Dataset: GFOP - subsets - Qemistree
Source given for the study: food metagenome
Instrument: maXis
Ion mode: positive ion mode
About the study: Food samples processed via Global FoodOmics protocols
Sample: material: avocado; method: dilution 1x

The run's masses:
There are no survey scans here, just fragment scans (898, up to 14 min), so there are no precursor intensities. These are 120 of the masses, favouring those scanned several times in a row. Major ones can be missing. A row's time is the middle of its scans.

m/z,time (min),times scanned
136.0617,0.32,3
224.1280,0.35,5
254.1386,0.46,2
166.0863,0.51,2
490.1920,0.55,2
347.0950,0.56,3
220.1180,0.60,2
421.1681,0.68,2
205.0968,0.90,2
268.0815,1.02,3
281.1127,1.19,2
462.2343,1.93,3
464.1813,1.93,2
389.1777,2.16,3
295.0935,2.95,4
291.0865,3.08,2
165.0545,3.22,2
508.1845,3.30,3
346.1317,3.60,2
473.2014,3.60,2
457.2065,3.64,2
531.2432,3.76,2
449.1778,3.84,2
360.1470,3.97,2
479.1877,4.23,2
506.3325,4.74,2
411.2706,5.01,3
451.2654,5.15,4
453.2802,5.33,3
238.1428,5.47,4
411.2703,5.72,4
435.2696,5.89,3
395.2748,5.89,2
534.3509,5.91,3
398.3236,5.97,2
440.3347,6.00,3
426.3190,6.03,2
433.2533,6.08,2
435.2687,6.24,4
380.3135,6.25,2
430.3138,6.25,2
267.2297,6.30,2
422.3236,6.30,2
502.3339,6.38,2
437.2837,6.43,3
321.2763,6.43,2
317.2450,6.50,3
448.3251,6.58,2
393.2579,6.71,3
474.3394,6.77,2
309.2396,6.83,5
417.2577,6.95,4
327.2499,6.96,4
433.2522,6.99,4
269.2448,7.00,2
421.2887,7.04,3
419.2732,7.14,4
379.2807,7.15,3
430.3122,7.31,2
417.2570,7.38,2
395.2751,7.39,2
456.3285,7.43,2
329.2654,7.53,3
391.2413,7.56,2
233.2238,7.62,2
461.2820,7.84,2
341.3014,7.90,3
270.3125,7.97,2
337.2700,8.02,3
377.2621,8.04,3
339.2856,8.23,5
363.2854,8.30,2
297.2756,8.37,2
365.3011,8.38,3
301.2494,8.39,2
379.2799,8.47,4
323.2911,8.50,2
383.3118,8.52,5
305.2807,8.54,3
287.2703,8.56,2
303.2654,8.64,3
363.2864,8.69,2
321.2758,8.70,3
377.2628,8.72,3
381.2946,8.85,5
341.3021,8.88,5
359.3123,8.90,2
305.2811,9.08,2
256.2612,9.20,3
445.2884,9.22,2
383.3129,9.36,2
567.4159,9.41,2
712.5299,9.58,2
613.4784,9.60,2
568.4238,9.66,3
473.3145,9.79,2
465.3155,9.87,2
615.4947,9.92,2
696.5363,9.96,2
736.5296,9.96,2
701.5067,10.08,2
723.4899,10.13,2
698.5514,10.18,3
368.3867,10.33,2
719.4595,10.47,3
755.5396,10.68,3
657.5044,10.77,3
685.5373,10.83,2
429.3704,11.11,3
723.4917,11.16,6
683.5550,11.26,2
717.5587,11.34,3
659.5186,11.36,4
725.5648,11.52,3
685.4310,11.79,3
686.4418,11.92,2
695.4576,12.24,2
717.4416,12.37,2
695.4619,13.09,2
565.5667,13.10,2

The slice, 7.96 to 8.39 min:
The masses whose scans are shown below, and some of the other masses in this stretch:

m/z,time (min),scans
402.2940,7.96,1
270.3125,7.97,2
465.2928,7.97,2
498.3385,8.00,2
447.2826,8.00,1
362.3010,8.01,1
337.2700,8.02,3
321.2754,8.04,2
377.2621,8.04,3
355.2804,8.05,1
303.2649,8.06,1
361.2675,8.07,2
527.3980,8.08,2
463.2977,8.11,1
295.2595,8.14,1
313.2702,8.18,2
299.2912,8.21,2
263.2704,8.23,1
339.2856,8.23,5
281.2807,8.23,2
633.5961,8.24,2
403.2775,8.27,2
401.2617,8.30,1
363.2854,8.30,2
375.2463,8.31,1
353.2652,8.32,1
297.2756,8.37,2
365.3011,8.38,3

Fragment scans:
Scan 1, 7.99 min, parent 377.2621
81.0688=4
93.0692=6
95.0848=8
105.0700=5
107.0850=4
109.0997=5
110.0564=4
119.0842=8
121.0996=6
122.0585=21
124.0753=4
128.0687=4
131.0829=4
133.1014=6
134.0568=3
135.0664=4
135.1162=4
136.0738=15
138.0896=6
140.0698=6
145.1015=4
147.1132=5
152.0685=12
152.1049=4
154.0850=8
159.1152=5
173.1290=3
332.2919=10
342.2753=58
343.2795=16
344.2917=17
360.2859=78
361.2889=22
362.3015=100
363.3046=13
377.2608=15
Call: Ion formula probably C21H38NaO4+. This ion alone may not settle the call. Much of the strong signal is not assigned to this ion.

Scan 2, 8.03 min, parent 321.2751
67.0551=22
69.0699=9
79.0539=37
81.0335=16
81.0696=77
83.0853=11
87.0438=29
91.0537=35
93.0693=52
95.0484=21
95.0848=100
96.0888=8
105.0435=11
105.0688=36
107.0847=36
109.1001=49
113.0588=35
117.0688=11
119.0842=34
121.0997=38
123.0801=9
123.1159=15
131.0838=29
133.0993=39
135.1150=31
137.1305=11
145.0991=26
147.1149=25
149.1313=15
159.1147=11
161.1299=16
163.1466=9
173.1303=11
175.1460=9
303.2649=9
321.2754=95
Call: Composition C21H37O2+; not identified further.
Peak assignments: 67.0551 = C5H7+ | 69.0699 = C5H9+ | 79.0539 = C6H7+ | 81.0335 = C5H5O+ | 81.0696 = C6H9+ | 83.0853 = C6H11+ | 87.0438 = C4H7O2+ | 91.0537 = C7H7+ | 93.0693 = C7H9+ | 95.0484 = C6H7O+ | 95.0848 = C7H11+ | 105.0688 = C8H9+ | 107.0847 = C8H11+ | 109.1001 = C8H13+ | 113.0588 = C6H9O2+ | 117.0688 = C9H9+ | 119.0842 = C9H11+ | 121.0997 = C9H13+ | 123.0801 = C8H11O+ | 123.1159 = C9H15+ | 131.0838 = C10H11+ | 133.0993 = C10H13+ | 135.1150 = C10H15+ | 137.1305 = C10H17+ | 147.1149 = C11H15+ | 149.1313 = C11H17+ | 163.1466 = C12H19+ | 173.1303 = C13H17+ | 175.1460 = C13H19+ | 303.2649 = C21H35O+ loss of H2O | 321.2754 = C21H37O2+ (precursor)
Possible structures for C21H38O3 [M+H-H2O]+ (probability): 0.10 1,2-dihydroxyhenicosa-12,15-dien-4-one, CCCCCC=CCC=CCCCCCCCC(=O)CC(O)CO | 0.90 other

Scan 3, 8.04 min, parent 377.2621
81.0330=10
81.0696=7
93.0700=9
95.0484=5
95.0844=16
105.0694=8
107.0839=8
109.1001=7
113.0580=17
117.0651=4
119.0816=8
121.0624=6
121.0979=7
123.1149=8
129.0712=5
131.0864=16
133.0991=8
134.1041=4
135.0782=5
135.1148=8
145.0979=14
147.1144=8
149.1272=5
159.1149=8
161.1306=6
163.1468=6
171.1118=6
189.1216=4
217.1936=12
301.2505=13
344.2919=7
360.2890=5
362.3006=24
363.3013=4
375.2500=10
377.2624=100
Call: Ion formula probably C21H38NaO4+. This ion alone may not settle the call.
Peak assignments: 81.0696 = C6H9+ | 93.0700 = C7H9+ | 105.0694 = C8H9+ | 121.0624 = C6H10NaO+ | 129.0712 = C10H9+ | 131.0864 = C10H11+ | 135.0782 = C7H12NaO+ | 377.2624 = C21H38NaO4+ (precursor)

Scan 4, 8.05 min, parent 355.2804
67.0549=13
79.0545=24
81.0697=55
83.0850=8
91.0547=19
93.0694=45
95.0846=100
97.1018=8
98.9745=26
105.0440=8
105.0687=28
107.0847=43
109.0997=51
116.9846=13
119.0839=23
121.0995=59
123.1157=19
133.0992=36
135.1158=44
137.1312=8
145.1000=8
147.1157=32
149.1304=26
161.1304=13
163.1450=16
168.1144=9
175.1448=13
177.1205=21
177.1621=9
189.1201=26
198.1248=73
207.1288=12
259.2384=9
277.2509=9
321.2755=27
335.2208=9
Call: Composition C21H39O4+; not identified further. This ion alone may not settle the call.
Peak assignments: 67.0549 = C5H7+ | 79.0545 = C6H7+ | 81.0697 = C6H9+ | 83.0850 = C6H11+ | 91.0547 = C7H7+ | 93.0694 = C7H9+ | 95.0846 = C7H11+ | 97.1018 = C7H13+ | 105.0687 = C8H9+ | 107.0847 = C8H11+ | 109.0997 = C8H13+ | 119.0839 = C9H11+ | 121.0995 = C9H13+ | 123.1157 = C9H15+ | 133.0992 = C10H13+ | 135.1158 = C10H15+ | 137.1312 = C10H17+ | 145.1000 = C11H13+ | 147.1157 = C11H15+ | 177.1621 = C13H21+ | 277.2509 = C19H33O+ loss of C2H6O3

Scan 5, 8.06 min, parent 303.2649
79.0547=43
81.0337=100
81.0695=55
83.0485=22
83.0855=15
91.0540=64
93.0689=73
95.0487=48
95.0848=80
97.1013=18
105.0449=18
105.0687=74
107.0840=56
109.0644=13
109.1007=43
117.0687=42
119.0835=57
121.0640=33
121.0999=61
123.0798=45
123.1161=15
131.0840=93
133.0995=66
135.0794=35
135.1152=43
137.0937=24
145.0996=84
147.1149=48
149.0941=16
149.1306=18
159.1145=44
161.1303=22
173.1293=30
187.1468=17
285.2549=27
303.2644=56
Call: Composition C21H35O+; not identified further.
Peak assignments: 79.0547 = C6H7+ | 81.0337 = C5H5O+ | 81.0695 = C6H9+ | 83.0485 = C5H7O+ | 83.0855 = C6H11+ | 91.0540 = C7H7+ | 93.0689 = C7H9+ | 95.0487 = C6H7O+ | 95.0848 = C7H11+ | 97.1013 = C7H13+ | 105.0687 = C8H9+ | 107.0840 = C8H11+ | 109.0644 = C7H9O+ | 109.1007 = C8H13+ | 117.0687 = C9H9+ | 121.0640 = C8H9O+ | 121.0999 = C9H13+ | 123.0798 = C8H11O+ | 123.1161 = C9H15+ | 131.0840 = C10H11+ | 133.0995 = C10H13+ | 135.0794 = C9H11O+ | 135.1152 = C10H15+ | 145.0996 = C11H13+ | 147.1149 = C11H15+ | 149.0941 = C10H13O+ | 149.1306 = C11H17+ | 187.1468 = C14H19+ | 285.2549 = C21H33+ loss of H2O

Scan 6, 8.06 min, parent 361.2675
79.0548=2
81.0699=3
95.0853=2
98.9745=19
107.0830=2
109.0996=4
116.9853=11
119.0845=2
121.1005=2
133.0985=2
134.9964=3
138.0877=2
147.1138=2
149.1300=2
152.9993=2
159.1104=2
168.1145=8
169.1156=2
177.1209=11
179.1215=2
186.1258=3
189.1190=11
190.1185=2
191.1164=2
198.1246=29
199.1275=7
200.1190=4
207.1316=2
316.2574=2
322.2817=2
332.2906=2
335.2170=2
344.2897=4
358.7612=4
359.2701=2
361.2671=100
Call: Composition C21H38NaO3+; not identified further. This ion alone may not settle the call.

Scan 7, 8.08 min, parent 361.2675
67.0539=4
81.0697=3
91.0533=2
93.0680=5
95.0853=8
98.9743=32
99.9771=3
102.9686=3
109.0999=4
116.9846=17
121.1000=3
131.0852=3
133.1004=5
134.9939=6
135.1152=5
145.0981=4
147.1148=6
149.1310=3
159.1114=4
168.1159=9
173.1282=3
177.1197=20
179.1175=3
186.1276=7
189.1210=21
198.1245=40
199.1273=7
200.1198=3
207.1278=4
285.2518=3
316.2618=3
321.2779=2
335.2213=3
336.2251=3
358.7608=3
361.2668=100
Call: Composition C21H38NaO3+; not identified further. This ion alone may not settle the call.

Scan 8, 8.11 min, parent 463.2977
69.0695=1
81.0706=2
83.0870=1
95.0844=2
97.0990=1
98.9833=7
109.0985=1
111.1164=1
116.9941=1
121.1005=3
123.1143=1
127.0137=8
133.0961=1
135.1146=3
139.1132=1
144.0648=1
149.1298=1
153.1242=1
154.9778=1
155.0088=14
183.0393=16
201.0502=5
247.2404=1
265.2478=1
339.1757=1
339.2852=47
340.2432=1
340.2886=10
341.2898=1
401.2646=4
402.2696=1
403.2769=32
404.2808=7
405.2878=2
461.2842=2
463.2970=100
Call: C25H44NaO6+; most likely C25H44O6 as [M+Na]+. No structure assigned.
Peak assignments: 403.2769 = C23H40NaO4+ loss of C2H4O2

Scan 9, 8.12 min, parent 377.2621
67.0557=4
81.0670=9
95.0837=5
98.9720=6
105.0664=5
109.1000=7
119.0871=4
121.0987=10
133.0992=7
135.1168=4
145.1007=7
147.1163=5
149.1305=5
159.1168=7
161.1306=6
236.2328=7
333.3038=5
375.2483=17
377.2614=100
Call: Ion formula probably C21H38NaO4+. This ion alone may not settle the call.
Peak assignments: 67.0557 = C5H7+ | 119.0871 = C9H11+ | 135.1168 = C10H15+ | 145.1007 = C11H13+ | 147.1163 = C11H15+ | 159.1168 = C12H15+

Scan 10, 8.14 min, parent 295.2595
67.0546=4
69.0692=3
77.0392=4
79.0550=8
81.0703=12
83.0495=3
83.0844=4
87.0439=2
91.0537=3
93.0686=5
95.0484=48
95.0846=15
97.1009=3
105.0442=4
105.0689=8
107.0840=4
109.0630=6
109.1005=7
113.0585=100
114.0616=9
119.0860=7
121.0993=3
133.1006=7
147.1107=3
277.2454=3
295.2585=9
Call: C19H35O2+; most likely C19H34O2 as [M+H]+. No structure assigned.
Peak assignments: 67.0546 = C5H7+ | 77.0392 = C6H5+ | 79.0550 = C6H7+ | 81.0703 = C6H9+ | 93.0686 = C7H9+ | 95.0484 = C6H7O+ | 95.0846 = C7H11+ | 105.0689 = C8H9+ | 109.0630 = C7H9O+ | 109.1005 = C8H13+ | 113.0585 = C6H9O2+ | 119.0860 = C9H11+ | 133.1006 = C10H13+

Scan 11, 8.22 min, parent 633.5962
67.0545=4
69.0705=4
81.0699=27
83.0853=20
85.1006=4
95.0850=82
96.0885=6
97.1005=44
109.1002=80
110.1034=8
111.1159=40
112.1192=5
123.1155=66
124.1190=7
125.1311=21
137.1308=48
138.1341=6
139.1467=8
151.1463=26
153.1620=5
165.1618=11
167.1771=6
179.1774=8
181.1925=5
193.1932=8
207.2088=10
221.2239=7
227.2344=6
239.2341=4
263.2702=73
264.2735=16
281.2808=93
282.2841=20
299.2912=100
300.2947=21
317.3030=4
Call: By mass alone: 139.1467 C10H19+, 125.1311 C9H17+, 111.1159 C8H15+, 97.1005 C7H13+, 83.0853 C6H11+.

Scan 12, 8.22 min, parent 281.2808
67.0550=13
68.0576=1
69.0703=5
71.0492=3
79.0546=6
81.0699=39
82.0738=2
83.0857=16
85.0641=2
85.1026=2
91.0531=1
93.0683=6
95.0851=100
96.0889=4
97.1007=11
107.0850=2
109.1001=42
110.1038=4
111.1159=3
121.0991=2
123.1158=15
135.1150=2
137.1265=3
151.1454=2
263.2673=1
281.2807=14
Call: C19H37O+; most likely C19H36O as [M+H]+. No structure assigned.
Peak assignments: 67.0550 = C5H7+ | 69.0703 = C5H9+ | 79.0546 = C6H7+ | 81.0699 = C6H9+ | 83.0857 = C6H11+ | 93.0683 = C7H9+ | 95.0851 = C7H11+ | 97.1007 = C7H13+ | 109.1001 = C8H13+ | 123.1158 = C9H15+ | 281.2807 = C19H37O+ (precursor)

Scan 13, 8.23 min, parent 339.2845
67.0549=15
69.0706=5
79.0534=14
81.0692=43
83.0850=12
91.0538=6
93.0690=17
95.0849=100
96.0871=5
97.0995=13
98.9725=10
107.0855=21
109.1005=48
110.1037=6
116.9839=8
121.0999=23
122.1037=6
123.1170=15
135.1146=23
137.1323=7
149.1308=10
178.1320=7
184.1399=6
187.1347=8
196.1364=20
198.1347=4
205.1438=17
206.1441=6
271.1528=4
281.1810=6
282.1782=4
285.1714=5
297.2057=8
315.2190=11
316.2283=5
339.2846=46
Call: Ion formula probably C21H39O3+. A better scan would help confirm this.
Peak assignments: 67.0549 = C5H7+ | 69.0706 = C5H9+ | 79.0534 = C6H7+ | 81.0692 = C6H9+ | 83.0850 = C6H11+ | 91.0538 = C7H7+ | 93.0690 = C7H9+ | 95.0849 = C7H11+ | 97.0995 = C7H13+ | 107.0855 = C8H11+ | 109.1005 = C8H13+ | 121.0999 = C9H13+ | 123.1170 = C9H15+ | 137.1323 = C10H17+ | 149.1308 = C11H17+ | 187.1347 = C10H19O3+
Possible structures for C21H38O3 [M+H]+ (probability): 0.10 1,2-dihydroxyhenicosa-12,15-dien-4-one, CCCCCC=CCC=CCCCCCCCC(=O)CC(O)CO | 0.90 other

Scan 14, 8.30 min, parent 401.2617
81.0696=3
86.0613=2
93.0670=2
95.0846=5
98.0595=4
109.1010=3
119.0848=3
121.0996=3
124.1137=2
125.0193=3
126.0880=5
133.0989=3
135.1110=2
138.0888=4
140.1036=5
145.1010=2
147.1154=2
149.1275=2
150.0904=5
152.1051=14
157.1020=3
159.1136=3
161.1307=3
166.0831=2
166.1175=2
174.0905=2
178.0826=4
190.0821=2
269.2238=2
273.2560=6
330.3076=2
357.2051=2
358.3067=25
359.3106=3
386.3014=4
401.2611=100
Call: Ion formula probably C23H38NaO4+. A better scan would help confirm this.

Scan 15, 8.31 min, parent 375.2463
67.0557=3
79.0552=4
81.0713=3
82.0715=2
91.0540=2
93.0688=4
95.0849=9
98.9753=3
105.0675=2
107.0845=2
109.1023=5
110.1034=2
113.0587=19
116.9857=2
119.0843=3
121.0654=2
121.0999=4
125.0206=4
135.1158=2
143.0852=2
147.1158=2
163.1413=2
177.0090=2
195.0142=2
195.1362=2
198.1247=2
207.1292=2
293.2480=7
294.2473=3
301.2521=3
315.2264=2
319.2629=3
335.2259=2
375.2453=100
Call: Losses from the precursor: C2H4O2 to 315.2264. By mass alone: 109.1023 C8H13+, 81.0713 C6H9+, 79.0552 C6H7+, 67.0557 C5H7+.

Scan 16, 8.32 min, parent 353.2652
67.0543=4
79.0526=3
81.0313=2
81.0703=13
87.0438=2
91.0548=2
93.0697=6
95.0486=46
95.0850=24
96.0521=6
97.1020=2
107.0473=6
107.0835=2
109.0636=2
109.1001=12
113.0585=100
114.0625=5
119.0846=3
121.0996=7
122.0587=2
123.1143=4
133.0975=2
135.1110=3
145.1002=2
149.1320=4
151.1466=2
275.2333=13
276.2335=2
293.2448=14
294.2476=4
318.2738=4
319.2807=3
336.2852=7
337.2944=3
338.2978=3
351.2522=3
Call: Tentatively Persenone C, CCC=CCCCCCCCCCC=CC(=O)CC(O)COC(C)=O or a related isomer (C21H36O4, [M+H]+).
Peak assignments: 67.0543 = C5H7+ | 81.0703 = C6H9+ | 93.0697 = C7H9+ | 95.0486 = C6H7O+ | 95.0850 = C7H11+ | 107.0473 = C7H7O+ | 109.1001 = C8H13+ | 113.0585 = C6H9O2+ | 121.0996 = C9H13+ | 293.2448 = C19H33O2+ loss of C2H4O2

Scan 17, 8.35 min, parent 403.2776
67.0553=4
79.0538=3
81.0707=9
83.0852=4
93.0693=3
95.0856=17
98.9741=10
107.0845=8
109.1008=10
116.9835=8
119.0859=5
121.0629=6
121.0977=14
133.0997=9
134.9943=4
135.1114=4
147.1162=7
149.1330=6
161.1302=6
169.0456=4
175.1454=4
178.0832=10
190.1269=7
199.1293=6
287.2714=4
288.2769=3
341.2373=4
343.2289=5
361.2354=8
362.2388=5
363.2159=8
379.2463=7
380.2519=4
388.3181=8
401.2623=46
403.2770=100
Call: By mass alone: 149.1330 C11H17+, 135.1114 C5H15N2O2+, 83.0852 C6H11+, 81.0707 C6H9+, 67.0553 C5H7+. Ranked ion formulas (unconfirmed): C20H39N2O6+, score 0.09.

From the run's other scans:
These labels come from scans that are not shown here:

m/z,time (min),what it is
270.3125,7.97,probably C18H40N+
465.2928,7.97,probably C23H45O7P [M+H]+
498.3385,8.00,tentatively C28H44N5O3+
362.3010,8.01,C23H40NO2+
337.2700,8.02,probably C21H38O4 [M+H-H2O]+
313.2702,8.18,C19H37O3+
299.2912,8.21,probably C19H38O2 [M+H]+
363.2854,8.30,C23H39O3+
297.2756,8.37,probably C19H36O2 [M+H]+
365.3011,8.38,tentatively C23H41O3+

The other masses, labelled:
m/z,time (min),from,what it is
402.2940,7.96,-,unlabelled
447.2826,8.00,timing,probably [M+H-H2O]+ of the molecule that gives 465.2928 (C23H45O7P)
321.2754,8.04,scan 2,C21H37O2+
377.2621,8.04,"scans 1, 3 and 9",tentatively C21H38NaO4+ (the spectrum may be mixed)
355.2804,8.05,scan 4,probably C21H39O4+
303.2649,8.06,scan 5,C21H35O+
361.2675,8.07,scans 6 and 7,probably C21H38NaO3+
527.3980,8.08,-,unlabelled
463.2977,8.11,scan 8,probably C25H44O6 [M+Na]+
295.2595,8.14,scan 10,probably C19H34O2 [M+H]+
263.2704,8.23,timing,probably [M+H-2H2O]+ of the molecule that gives 299.2912 (C19H38O2)
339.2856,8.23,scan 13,tentatively C21H39O3+
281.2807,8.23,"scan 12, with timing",probably [M+H-H2O]+ of the molecule that gives 299.2912 (C19H38O2)
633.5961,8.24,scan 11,unlabelled
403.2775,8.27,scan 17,unlabelled
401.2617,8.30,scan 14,tentatively C23H38NaO4+
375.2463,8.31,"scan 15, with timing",probably [M+Na]+ of the molecule that gives 353.2652 (tentatively Persenone C or an isomer)
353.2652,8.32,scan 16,"tentatively Persenone C or an isomer, C21H36O4 [M+H]+"

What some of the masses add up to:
- At 7.97 min, 2 masses probably come from one molecule, C23H45O7P: 465.2928 [M+H]+ and 447.2826 [M+H-H2O]+.
- At 8.21 min, 3 masses probably come from one molecule, C19H38O2: 299.2912 [M+H]+, 281.2807 [M+H-H2O]+ and 263.2704 [M+H-2H2O]+.
- At 8.32 min, 2 masses probably come from one molecule, tentatively Persenone C or an isomer (C21H36O4): 353.2652 [M+H]+ and 375.2463 [M+Na]+.